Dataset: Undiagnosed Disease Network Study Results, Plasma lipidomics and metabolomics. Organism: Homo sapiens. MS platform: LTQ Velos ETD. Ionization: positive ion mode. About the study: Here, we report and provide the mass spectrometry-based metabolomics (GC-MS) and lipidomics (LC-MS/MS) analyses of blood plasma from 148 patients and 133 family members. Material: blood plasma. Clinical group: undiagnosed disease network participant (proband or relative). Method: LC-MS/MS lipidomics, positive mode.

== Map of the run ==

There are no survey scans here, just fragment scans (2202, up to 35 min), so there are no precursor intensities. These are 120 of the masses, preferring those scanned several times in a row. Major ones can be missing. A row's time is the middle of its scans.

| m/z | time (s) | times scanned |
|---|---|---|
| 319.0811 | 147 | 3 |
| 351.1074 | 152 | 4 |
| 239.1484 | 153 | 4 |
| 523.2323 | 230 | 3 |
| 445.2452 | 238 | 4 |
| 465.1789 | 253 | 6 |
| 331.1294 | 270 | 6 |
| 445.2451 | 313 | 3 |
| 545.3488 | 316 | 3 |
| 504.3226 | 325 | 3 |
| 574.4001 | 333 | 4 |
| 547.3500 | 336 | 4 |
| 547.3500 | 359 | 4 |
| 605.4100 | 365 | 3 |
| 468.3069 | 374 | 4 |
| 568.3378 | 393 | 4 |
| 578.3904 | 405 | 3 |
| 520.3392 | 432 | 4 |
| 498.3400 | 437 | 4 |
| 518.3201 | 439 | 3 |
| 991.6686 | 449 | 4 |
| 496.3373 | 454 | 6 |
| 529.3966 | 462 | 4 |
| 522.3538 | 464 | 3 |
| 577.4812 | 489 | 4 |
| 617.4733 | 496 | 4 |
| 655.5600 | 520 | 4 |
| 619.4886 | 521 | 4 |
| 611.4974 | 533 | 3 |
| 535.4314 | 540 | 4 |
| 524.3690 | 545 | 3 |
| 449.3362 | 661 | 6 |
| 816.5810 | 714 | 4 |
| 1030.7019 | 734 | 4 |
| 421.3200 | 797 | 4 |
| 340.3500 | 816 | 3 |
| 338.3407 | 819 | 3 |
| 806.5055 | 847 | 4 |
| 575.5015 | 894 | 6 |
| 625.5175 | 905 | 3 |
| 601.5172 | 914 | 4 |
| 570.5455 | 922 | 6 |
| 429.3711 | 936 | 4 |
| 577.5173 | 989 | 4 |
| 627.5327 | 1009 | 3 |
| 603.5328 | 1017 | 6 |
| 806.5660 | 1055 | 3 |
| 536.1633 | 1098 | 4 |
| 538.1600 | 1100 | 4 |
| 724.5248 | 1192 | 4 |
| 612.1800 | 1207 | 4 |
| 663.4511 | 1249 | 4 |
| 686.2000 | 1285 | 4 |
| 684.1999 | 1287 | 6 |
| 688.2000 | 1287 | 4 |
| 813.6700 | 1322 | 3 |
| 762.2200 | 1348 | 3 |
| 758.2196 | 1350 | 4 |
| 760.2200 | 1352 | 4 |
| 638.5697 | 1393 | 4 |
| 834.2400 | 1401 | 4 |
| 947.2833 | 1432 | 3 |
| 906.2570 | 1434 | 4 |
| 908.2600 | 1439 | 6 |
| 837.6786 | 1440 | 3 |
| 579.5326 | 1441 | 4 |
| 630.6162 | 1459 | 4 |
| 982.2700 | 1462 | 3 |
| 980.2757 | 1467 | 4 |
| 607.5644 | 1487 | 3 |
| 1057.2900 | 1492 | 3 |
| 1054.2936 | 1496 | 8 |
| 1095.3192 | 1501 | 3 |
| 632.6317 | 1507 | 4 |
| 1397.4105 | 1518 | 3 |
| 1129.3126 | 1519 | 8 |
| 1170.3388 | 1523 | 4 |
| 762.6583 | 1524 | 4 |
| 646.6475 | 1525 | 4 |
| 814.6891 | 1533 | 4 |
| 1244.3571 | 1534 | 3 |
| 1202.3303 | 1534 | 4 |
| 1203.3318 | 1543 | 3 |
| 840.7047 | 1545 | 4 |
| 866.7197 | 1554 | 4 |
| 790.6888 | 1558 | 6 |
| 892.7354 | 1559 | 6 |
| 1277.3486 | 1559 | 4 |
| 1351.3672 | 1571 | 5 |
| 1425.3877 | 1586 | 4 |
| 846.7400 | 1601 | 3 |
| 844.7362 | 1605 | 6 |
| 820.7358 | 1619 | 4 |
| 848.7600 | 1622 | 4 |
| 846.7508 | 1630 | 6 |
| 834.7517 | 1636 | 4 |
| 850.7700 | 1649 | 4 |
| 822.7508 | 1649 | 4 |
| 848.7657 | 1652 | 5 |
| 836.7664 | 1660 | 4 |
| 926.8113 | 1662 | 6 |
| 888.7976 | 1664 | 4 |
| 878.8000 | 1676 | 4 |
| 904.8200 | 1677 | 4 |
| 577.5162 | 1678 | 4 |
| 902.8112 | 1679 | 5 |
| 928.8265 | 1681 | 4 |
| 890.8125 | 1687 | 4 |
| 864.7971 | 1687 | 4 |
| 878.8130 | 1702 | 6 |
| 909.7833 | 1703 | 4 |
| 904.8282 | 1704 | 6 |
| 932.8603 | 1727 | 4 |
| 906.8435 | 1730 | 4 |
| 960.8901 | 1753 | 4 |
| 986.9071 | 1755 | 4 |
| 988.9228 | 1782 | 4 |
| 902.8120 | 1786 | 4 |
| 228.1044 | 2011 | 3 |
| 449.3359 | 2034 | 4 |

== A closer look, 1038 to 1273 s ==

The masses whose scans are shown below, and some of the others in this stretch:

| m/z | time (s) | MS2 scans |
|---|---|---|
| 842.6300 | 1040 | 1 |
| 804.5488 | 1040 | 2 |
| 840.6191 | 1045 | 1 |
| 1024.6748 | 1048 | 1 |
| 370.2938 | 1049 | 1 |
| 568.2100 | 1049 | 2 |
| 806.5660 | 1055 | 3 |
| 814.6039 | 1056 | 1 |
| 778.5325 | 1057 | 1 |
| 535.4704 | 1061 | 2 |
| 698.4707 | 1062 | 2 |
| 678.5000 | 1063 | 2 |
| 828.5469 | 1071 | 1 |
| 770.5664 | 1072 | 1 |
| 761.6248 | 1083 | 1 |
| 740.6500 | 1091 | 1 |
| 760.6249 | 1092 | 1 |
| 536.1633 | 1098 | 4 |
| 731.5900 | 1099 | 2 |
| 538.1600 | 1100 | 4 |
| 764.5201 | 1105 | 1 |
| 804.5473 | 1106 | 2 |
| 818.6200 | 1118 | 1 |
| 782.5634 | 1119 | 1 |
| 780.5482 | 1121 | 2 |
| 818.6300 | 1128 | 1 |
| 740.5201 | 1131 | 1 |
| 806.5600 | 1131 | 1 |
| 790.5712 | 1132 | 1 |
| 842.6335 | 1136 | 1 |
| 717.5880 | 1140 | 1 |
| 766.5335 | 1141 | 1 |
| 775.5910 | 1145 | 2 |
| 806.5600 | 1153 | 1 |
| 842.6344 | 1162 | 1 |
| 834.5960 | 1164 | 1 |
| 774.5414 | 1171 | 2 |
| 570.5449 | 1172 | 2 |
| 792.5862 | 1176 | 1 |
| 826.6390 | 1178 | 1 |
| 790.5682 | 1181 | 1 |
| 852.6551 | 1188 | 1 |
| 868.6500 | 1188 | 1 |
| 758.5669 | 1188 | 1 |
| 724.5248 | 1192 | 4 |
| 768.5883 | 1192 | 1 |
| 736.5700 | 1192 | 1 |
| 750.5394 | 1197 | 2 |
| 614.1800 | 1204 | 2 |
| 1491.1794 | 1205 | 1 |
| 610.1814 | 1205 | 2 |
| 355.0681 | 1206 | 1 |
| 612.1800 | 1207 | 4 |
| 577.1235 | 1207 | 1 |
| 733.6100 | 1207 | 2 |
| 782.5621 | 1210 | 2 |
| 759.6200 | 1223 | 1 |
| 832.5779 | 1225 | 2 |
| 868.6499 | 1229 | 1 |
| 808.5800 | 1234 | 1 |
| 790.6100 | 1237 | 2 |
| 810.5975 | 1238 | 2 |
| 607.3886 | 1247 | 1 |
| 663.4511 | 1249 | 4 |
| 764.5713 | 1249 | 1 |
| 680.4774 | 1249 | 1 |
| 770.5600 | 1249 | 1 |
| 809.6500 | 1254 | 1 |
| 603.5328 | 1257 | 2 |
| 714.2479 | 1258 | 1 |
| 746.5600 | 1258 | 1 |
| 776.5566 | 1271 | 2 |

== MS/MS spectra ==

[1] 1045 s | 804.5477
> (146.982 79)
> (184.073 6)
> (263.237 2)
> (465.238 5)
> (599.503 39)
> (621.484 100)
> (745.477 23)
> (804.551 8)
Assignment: Ion C44H80NNaO8P+, likely [M+Na]+ of C44H80NO8P; structure open.
Annotated peaks: 804.551 C44H80NNaO8P+ precursor | 745.477 C41H71NaO8P+ (loss of C3H9N) | 146.982 C2H5NaO4P+

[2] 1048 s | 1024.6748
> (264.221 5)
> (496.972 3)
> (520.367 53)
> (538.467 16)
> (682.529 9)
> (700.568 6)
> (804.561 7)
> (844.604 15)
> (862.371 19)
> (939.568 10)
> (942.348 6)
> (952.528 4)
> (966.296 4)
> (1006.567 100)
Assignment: Composition C52H98NO18+; not identified further. A better scan would help confirm this. Some main peaks are unassigned, so the spectrum may be mixed.

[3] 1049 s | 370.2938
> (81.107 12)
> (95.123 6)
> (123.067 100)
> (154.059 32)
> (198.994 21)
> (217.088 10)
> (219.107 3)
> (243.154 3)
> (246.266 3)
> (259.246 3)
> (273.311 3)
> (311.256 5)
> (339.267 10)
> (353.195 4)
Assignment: Tentative composition C21H40NO4+. A better scan would help confirm this.
Annotated peaks: 311.256 C19H35O3+ (loss of C2H5NO) | 123.067 C7H9NO+•

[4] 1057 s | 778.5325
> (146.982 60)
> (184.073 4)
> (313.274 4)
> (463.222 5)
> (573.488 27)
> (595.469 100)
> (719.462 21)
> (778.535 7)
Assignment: Tentative composition C42H78NNaO8P+.
Annotated peaks: 778.535 C42H78NNaO8P+ precursor | 719.462 C39H69NaO8P+ (loss of C3H9N) | 573.488 C37H65O4+ | 463.222 C23H37NaO6P+ | 146.982 C2H5NaO4P+

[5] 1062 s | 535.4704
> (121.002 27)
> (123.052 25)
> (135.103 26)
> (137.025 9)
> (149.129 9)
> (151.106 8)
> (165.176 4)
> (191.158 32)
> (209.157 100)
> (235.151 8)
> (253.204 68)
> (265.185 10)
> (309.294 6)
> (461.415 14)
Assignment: Composition C34H63O4+; not identified further. A better scan would help confirm this. Some main peaks are unassigned, so the spectrum may be mixed.

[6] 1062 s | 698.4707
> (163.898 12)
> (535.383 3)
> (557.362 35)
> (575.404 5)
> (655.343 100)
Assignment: Composition C36H70NNaO8P+; not identified further. A better scan would help confirm this. Some main peaks are unassigned, so the spectrum may be mixed.

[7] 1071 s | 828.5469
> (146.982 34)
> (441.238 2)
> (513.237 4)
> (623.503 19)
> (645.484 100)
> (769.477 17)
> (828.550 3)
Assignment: Ion C46H80NNaO8P+, likely [M+Na]+ of C46H80NO8P; structure open. Likely class: Glycerophospholipids.
Annotated peaks: 828.550 C46H80NNaO8P+ precursor | 769.477 C43H71NaO8P+ (loss of C3H9N) | 513.237 C27H39NaO6P+ | 146.982 C2H5NaO4P+

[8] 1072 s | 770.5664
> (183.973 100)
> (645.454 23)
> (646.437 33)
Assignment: Tentative composition C43H81NO8P+. A better scan would help confirm this. Some main peaks are unassigned, so the spectrum may be mixed.

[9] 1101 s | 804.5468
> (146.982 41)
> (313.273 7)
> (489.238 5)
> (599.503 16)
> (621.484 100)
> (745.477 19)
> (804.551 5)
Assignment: Ion C44H80NNaO8P+, likely [M+Na]+ of C44H80NO8P; structure open.
Annotated peaks: 804.551 C44H80NNaO8P+ precursor | 745.477 C41H71NaO8P+ (loss of C3H9N) | 599.503 C39H67O4+ | 489.238 C25H39NaO6P+ | 313.273 C19H37O3+ | 146.982 C2H5NaO4P+

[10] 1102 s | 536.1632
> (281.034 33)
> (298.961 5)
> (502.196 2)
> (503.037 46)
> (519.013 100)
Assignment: Likely siloxane background ion. A better scan would help confirm this.

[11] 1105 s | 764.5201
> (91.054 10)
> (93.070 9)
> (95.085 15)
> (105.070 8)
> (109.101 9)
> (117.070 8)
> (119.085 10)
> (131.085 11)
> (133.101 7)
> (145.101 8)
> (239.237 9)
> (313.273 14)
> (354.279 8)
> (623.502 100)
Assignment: Lipid: PE 38:6 (C43H74NO8P, [M+H]+). Only the total of carbons and double bonds is known.
Annotated peaks: 623.502 C41H67O4+ (loss of C2H8NO4P) | 354.279 C24H36NO+ | 313.273 C19H37O3+ | 239.237 C16H31O+ | 145.101 C11H13+ | 133.101 C10H13+ | 131.085 C10H11+ | 119.085 C9H11+ | 117.070 C9H9+ | 109.101 C8H13+ | 105.070 C8H9+ | 95.085 C7H11+ | 93.070 C7H9+ | 91.054 C7H7+

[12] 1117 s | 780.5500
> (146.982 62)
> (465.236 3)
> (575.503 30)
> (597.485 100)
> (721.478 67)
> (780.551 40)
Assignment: Ion C42H80NNaO8P+, likely [M+Na]+ of C42H80NO8P; structure open.
Annotated peaks: 780.551 C42H80NNaO8P+ precursor | 721.478 C39H71NaO8P+ (loss of C3H9N) | 146.982 C2H5NaO4P+

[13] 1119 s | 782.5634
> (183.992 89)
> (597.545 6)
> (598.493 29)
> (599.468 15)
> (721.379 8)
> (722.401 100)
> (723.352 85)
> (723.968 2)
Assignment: Tentative composition C44H81NO8P+. A better scan would help confirm this. Some main peaks are unassigned, so the spectrum may be mixed.

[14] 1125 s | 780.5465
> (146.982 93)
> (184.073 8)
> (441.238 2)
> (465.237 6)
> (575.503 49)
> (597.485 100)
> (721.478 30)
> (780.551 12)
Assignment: Ion C42H80NNaO8P+, likely [M+Na]+ of C42H80NO8P; structure open. Likely class: Glycerophospholipids.
Annotated peaks: 780.551 C42H80NNaO8P+ precursor | 721.478 C39H71NaO8P+ (loss of C3H9N) | 465.237 C23H39NaO6P+ | 146.982 C2H5NaO4P+

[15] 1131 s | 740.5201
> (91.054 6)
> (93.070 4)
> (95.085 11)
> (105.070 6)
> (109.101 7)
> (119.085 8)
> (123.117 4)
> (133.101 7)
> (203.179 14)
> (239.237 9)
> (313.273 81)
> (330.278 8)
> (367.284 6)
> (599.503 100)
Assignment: Level 3: PE 36:4 | C41H74NO8P | [M+H]+.
Annotated peaks: 599.503 C39H67O4+ (loss of C2H8NO4P) | 367.284 C22H39O4+ | 330.278 C22H36NO+ | 313.273 C19H37O3+ | 239.237 C16H31O+ | 203.179 C15H23+ | 133.101 C10H13+ | 123.117 C9H15+ | 119.085 C9H11+ | 109.101 C8H13+ | 105.070 C8H9+ | 95.085 C7H11+ | 91.054 C7H7+

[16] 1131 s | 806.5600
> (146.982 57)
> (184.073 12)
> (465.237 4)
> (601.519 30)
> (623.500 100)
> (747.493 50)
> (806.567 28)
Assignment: Tentative composition C44H82NNaO8P+. Likely class: Glycerophospholipids. A better scan would help confirm this.
Annotated peaks: 806.567 C44H82NNaO8P+ precursor | 747.493 C41H73NaO8P+ (loss of C3H9N) | 146.982 C2H5NaO4P+

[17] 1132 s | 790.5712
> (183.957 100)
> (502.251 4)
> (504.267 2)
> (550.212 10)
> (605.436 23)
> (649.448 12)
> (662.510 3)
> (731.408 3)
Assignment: Tentative composition C46H81NO7P+. A better scan would help confirm this.

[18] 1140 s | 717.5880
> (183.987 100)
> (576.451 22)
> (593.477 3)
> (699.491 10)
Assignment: Tentative composition C40H82N2O6P+. A better scan would help confirm this.

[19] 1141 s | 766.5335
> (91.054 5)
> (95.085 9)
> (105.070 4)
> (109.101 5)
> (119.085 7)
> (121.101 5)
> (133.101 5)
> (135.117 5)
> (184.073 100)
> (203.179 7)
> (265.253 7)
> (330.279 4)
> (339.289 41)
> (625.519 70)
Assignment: Composition C43H77NO8P+; not identified further. Likely class: Glycerophospholipids.
Annotated peaks: 625.519 C41H69O4+ (loss of C2H8NO4P) | 339.289 C21H39O3+ | 330.279 C22H36NO+ | 265.253 C18H33O+ | 203.179 C15H23+ | 184.073 C5H15NO4P+ | 135.117 C10H15+ | 133.101 C10H13+ | 121.101 C9H13+ | 119.085 C9H11+ | 109.101 C8H13+ | 105.070 C8H9+ | 95.085 C7H11+ | 91.054 C7H7+

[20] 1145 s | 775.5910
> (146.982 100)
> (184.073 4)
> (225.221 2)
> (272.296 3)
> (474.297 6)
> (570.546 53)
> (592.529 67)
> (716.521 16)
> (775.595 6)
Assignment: Tentative composition C42H84N2O8P+. Another ion of the same compound would help confirm this.
Annotated peaks: 775.595 C42H84N2O8P+ precursor | 716.521 C39H75NO8P+ (loss of C3H9N) | 592.529 C37H70NO4+ (loss of C5H14NO4P) | 570.546 C35H72NO4+ | 474.297 C24H45NO6P+

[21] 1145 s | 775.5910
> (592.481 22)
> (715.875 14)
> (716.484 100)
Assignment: Tentative composition C42H84N2O8P+. Another ion of the same compound would help confirm this. Some main peaks are unassigned, so the spectrum may be mixed.

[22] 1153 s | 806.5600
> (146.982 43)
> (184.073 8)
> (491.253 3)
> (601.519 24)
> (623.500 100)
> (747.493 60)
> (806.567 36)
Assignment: Likely the lipid PC 36:3 (C44H82NO8P, [M+Na]+).
Annotated peaks: 806.567 C44H82NNaO8P+ precursor | 747.493 C41H73NaO8P+ (loss of C3H9N) | 146.982 C2H5NaO4P+

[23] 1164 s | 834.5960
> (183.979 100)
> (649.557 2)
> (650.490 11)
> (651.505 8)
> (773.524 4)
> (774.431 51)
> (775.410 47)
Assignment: Tentative composition C48H85NO8P+. A better scan would help confirm this.
Annotated peaks: 650.490 C38H69NO5P+ (loss of C10H16O3)

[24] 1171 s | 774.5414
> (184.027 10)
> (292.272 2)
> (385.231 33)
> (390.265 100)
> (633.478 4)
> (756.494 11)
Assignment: Composition C45H77NO7P+; not identified further. A better scan would help confirm this.

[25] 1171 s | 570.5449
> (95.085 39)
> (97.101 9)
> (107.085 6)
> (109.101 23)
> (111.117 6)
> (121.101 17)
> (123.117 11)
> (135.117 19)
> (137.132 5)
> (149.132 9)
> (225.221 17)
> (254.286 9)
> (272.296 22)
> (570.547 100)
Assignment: By mass alone: 149.132 C11H17+, 137.132 C10H17+, 135.117 C10H15+, 123.117 C9H15+, 121.101 C9H13+, 111.117 C8H15+, 109.101 C8H13+, 107.085 C8H11+, 97.101 C7H13+, 95.085 C7H11+.

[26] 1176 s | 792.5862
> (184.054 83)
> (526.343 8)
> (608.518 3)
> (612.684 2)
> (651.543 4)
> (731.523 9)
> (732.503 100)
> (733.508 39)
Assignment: Tentative composition C46H83NO7P+. A better scan would help confirm this.

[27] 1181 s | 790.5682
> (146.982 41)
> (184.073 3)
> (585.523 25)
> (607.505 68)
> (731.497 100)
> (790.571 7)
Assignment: Ion C44H82NNaO7P+, likely [M+Na]+ of C44H82NO7P; structure open.
Annotated peaks: 790.571 C44H82NNaO7P+ precursor | 731.497 C41H73NaO7P+ (loss of C3H9N) | 146.982 C2H5NaO4P+

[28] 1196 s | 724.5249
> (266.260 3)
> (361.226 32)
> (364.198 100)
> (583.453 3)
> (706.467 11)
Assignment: Tentative composition C41H75NO7P+. A better scan would help confirm this.

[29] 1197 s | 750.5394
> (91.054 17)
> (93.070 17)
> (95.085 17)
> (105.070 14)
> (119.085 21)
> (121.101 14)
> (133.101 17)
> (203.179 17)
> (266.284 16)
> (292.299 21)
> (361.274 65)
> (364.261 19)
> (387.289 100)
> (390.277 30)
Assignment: Composition C43H77NO7P+; not identified further. Likely class: Glycerophospholipids.
Annotated peaks: 387.289 C25H39O3+ | 361.274 C23H37O3+ | 292.299 C20H38N+ | 266.284 C18H36N+ | 203.179 C15H23+ | 133.101 C10H13+ | 121.101 C9H13+ | 119.085 C9H11+ | 105.070 C8H9+ | 95.085 C7H11+ | 93.070 C7H9+ | 91.054 C7H7+

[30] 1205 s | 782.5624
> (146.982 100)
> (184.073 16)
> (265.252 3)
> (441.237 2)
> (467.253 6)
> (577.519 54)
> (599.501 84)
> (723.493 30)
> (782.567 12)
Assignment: Lipid PC 34:1 (C42H82NO8P, [M+Na]+); chains and positions are not fixed.
Annotated peaks: 782.567 C42H82NNaO8P+ precursor | 723.493 C39H73NaO8P+ (loss of C3H9N) | 467.253 C23H41NaO6P+ | 146.982 C2H5NaO4P+

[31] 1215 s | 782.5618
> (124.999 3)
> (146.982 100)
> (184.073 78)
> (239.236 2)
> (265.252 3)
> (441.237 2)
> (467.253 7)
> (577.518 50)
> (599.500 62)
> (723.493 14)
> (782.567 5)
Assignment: Lipid PC 34:1 (C42H82NO8P, [M+Na]+); chains and positions are not fixed.
Annotated peaks: 782.567 C42H82NNaO8P+ precursor | 723.493 C39H73NaO8P+ (loss of C3H9N) | 467.253 C23H41NaO6P+ | 146.982 C2H5NaO4P+

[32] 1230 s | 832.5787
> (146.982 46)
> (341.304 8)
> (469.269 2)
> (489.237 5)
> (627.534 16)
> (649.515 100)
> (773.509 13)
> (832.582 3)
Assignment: A weak lead: PC 38:4, C46H84NO8P, [M+Na]+.
Annotated peaks: 832.582 C46H84NNaO8P+ precursor | 773.509 C43H75NaO8P+ (loss of C3H9N) | 489.237 C25H39NaO6P+ | 341.304 C21H41O3+ | 146.982 C2H5NaO4P+

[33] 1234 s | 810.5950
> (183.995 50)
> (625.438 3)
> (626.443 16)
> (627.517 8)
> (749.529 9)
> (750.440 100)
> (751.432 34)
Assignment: Composition C46H85NO8P+; not identified further. Some main peaks are unassigned, so the spectrum may be mixed.

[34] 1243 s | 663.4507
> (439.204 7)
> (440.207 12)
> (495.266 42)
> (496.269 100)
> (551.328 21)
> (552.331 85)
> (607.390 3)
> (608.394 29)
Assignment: Likely Tris(2,4-di-tert-butylphenyl)phosphate, CC(C)(C)c1ccc(OP(=O)(Oc2ccc(C(C)(C)C)cc2C(C)(C)C)Oc2ccc(C(C)(C)C)cc2C(C)(C)C)c(C(C)(C)C)c1 (C42H63O4P, [M+H]+).

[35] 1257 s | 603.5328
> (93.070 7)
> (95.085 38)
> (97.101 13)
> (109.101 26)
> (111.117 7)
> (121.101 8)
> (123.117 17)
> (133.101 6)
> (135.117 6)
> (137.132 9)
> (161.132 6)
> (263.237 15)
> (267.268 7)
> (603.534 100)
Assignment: Ion C39H71O4+, likely [M+H-H2O]+ of C39H72O5; structure open. Likely class: Glycerolipids.
Annotated peaks: 603.534 C39H71O4+ precursor | 267.268 C18H35O+ | 263.237 C18H31O+ | 161.132 C12H17+ | 137.132 C10H17+ | 135.117 C10H15+ | 133.101 C10H13+ | 123.117 C9H15+ | 121.101 C9H13+ | 111.117 C8H15+ | 109.101 C8H13+ | 97.101 C7H13+ | 95.085 C7H11+ | 93.070 C7H9+

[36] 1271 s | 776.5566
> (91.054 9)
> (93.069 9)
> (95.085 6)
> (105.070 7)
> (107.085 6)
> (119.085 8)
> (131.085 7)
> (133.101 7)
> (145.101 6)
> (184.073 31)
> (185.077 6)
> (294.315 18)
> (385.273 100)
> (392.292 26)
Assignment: Composition C45H79NO7P+; not identified further.
Annotated peaks: 385.273 C25H37O3+ | 294.315 C20H40N+ | 184.073 C5H15NO4P+ | 145.101 C11H13+ | 133.101 C10H13+ | 131.085 C10H11+ | 119.085 C9H11+ | 107.085 C8H11+ | 105.070 C8H9+ | 95.085 C7H11+ | 93.069 C7H9+ | 91.054 C7H7+

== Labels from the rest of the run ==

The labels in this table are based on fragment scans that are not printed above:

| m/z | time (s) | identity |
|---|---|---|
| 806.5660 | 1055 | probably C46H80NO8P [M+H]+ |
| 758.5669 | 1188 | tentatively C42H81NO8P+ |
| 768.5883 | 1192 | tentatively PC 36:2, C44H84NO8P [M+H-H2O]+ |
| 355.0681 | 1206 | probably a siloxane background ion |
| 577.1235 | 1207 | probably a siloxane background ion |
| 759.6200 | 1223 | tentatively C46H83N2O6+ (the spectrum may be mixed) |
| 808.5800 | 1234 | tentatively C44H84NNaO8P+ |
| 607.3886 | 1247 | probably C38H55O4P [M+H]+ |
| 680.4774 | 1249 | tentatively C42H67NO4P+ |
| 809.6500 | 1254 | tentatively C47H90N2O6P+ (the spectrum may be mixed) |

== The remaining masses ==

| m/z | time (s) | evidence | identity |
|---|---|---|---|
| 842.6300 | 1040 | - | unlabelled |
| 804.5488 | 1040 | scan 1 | probably C44H80NO8P [M+Na]+ |
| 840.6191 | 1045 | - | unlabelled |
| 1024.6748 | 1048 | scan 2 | probably C52H98NO18+ (the spectrum may be mixed) |
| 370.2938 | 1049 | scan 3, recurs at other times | tentatively C21H40NO4+ (perhaps background, or a peak's tail) |
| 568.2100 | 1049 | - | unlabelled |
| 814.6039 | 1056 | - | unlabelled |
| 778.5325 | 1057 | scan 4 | tentatively C42H78NNaO8P+ |
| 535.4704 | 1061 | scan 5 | probably C34H63O4+ (the spectrum may be mixed) |
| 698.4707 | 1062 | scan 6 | probably C36H70NNaO8P+ (the spectrum may be mixed) |
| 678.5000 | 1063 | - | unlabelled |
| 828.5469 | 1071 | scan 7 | probably C46H80NO8P [M+Na]+ |
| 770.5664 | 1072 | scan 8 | tentatively C43H81NO8P+ (the spectrum may be mixed) |
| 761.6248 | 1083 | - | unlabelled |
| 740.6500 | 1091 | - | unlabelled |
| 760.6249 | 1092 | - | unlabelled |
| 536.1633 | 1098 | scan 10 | probably a siloxane background ion |
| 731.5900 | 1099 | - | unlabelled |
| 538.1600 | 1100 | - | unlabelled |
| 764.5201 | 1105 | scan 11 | PE 38:6, C43H74NO8P [M+H]+ |
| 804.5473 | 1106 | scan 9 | probably C44H80NO8P [M+Na]+ |
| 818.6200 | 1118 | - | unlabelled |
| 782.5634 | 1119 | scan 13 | tentatively C44H81NO8P+ (the spectrum may be mixed) |
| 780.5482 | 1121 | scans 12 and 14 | probably C42H80NO8P [M+Na]+ |
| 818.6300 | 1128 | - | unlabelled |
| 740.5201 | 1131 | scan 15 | PE 36:4, C41H74NO8P [M+H]+ |
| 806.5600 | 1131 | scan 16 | tentatively C44H82NNaO8P+ |
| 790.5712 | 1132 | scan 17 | tentatively C46H81NO7P+ |
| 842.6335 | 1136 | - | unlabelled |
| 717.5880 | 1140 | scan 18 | tentatively C40H82N2O6P+ |
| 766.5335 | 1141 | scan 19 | C43H77NO8P+ |
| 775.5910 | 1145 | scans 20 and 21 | tentatively C42H84N2O8P+ |
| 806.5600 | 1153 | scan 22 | likely PC 36:3, C44H82NO8P [M+Na]+ |
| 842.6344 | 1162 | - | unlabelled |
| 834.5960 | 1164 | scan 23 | tentatively C48H85NO8P+ |
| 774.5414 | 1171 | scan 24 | probably C45H77NO7P+ |
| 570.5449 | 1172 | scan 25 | unlabelled |
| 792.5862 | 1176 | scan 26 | tentatively C46H83NO7P+ |
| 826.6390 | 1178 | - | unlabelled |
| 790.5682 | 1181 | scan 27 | probably C44H82NO7P [M+Na]+ |
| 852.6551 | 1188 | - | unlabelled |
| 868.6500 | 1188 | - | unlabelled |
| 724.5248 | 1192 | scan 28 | tentatively C41H75NO7P+ |
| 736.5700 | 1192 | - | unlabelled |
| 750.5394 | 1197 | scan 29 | C43H77NO7P+ |
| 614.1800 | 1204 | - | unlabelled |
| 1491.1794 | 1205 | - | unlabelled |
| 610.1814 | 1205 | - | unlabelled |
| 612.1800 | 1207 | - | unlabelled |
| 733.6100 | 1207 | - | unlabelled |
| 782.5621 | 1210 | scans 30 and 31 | PC 34:1, C42H82NO8P [M+Na]+ |
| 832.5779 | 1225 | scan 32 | tentatively PC 38:4, C46H84NO8P [M+Na]+ |
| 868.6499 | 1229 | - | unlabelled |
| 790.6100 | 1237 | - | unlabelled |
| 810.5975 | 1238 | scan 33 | probably C46H85NO8P+ (the spectrum may be mixed) |
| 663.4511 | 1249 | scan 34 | likely Tris(2,4-di-tert-butylphenyl)phosphate, C42H63O4P [M+H]+, usually a lab contaminant |
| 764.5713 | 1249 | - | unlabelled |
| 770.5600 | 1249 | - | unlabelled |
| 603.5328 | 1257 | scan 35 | probably C39H72O5 [M+H-H2O]+ |
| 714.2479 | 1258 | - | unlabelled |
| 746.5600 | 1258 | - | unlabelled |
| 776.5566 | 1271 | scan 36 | C45H79NO7P+ |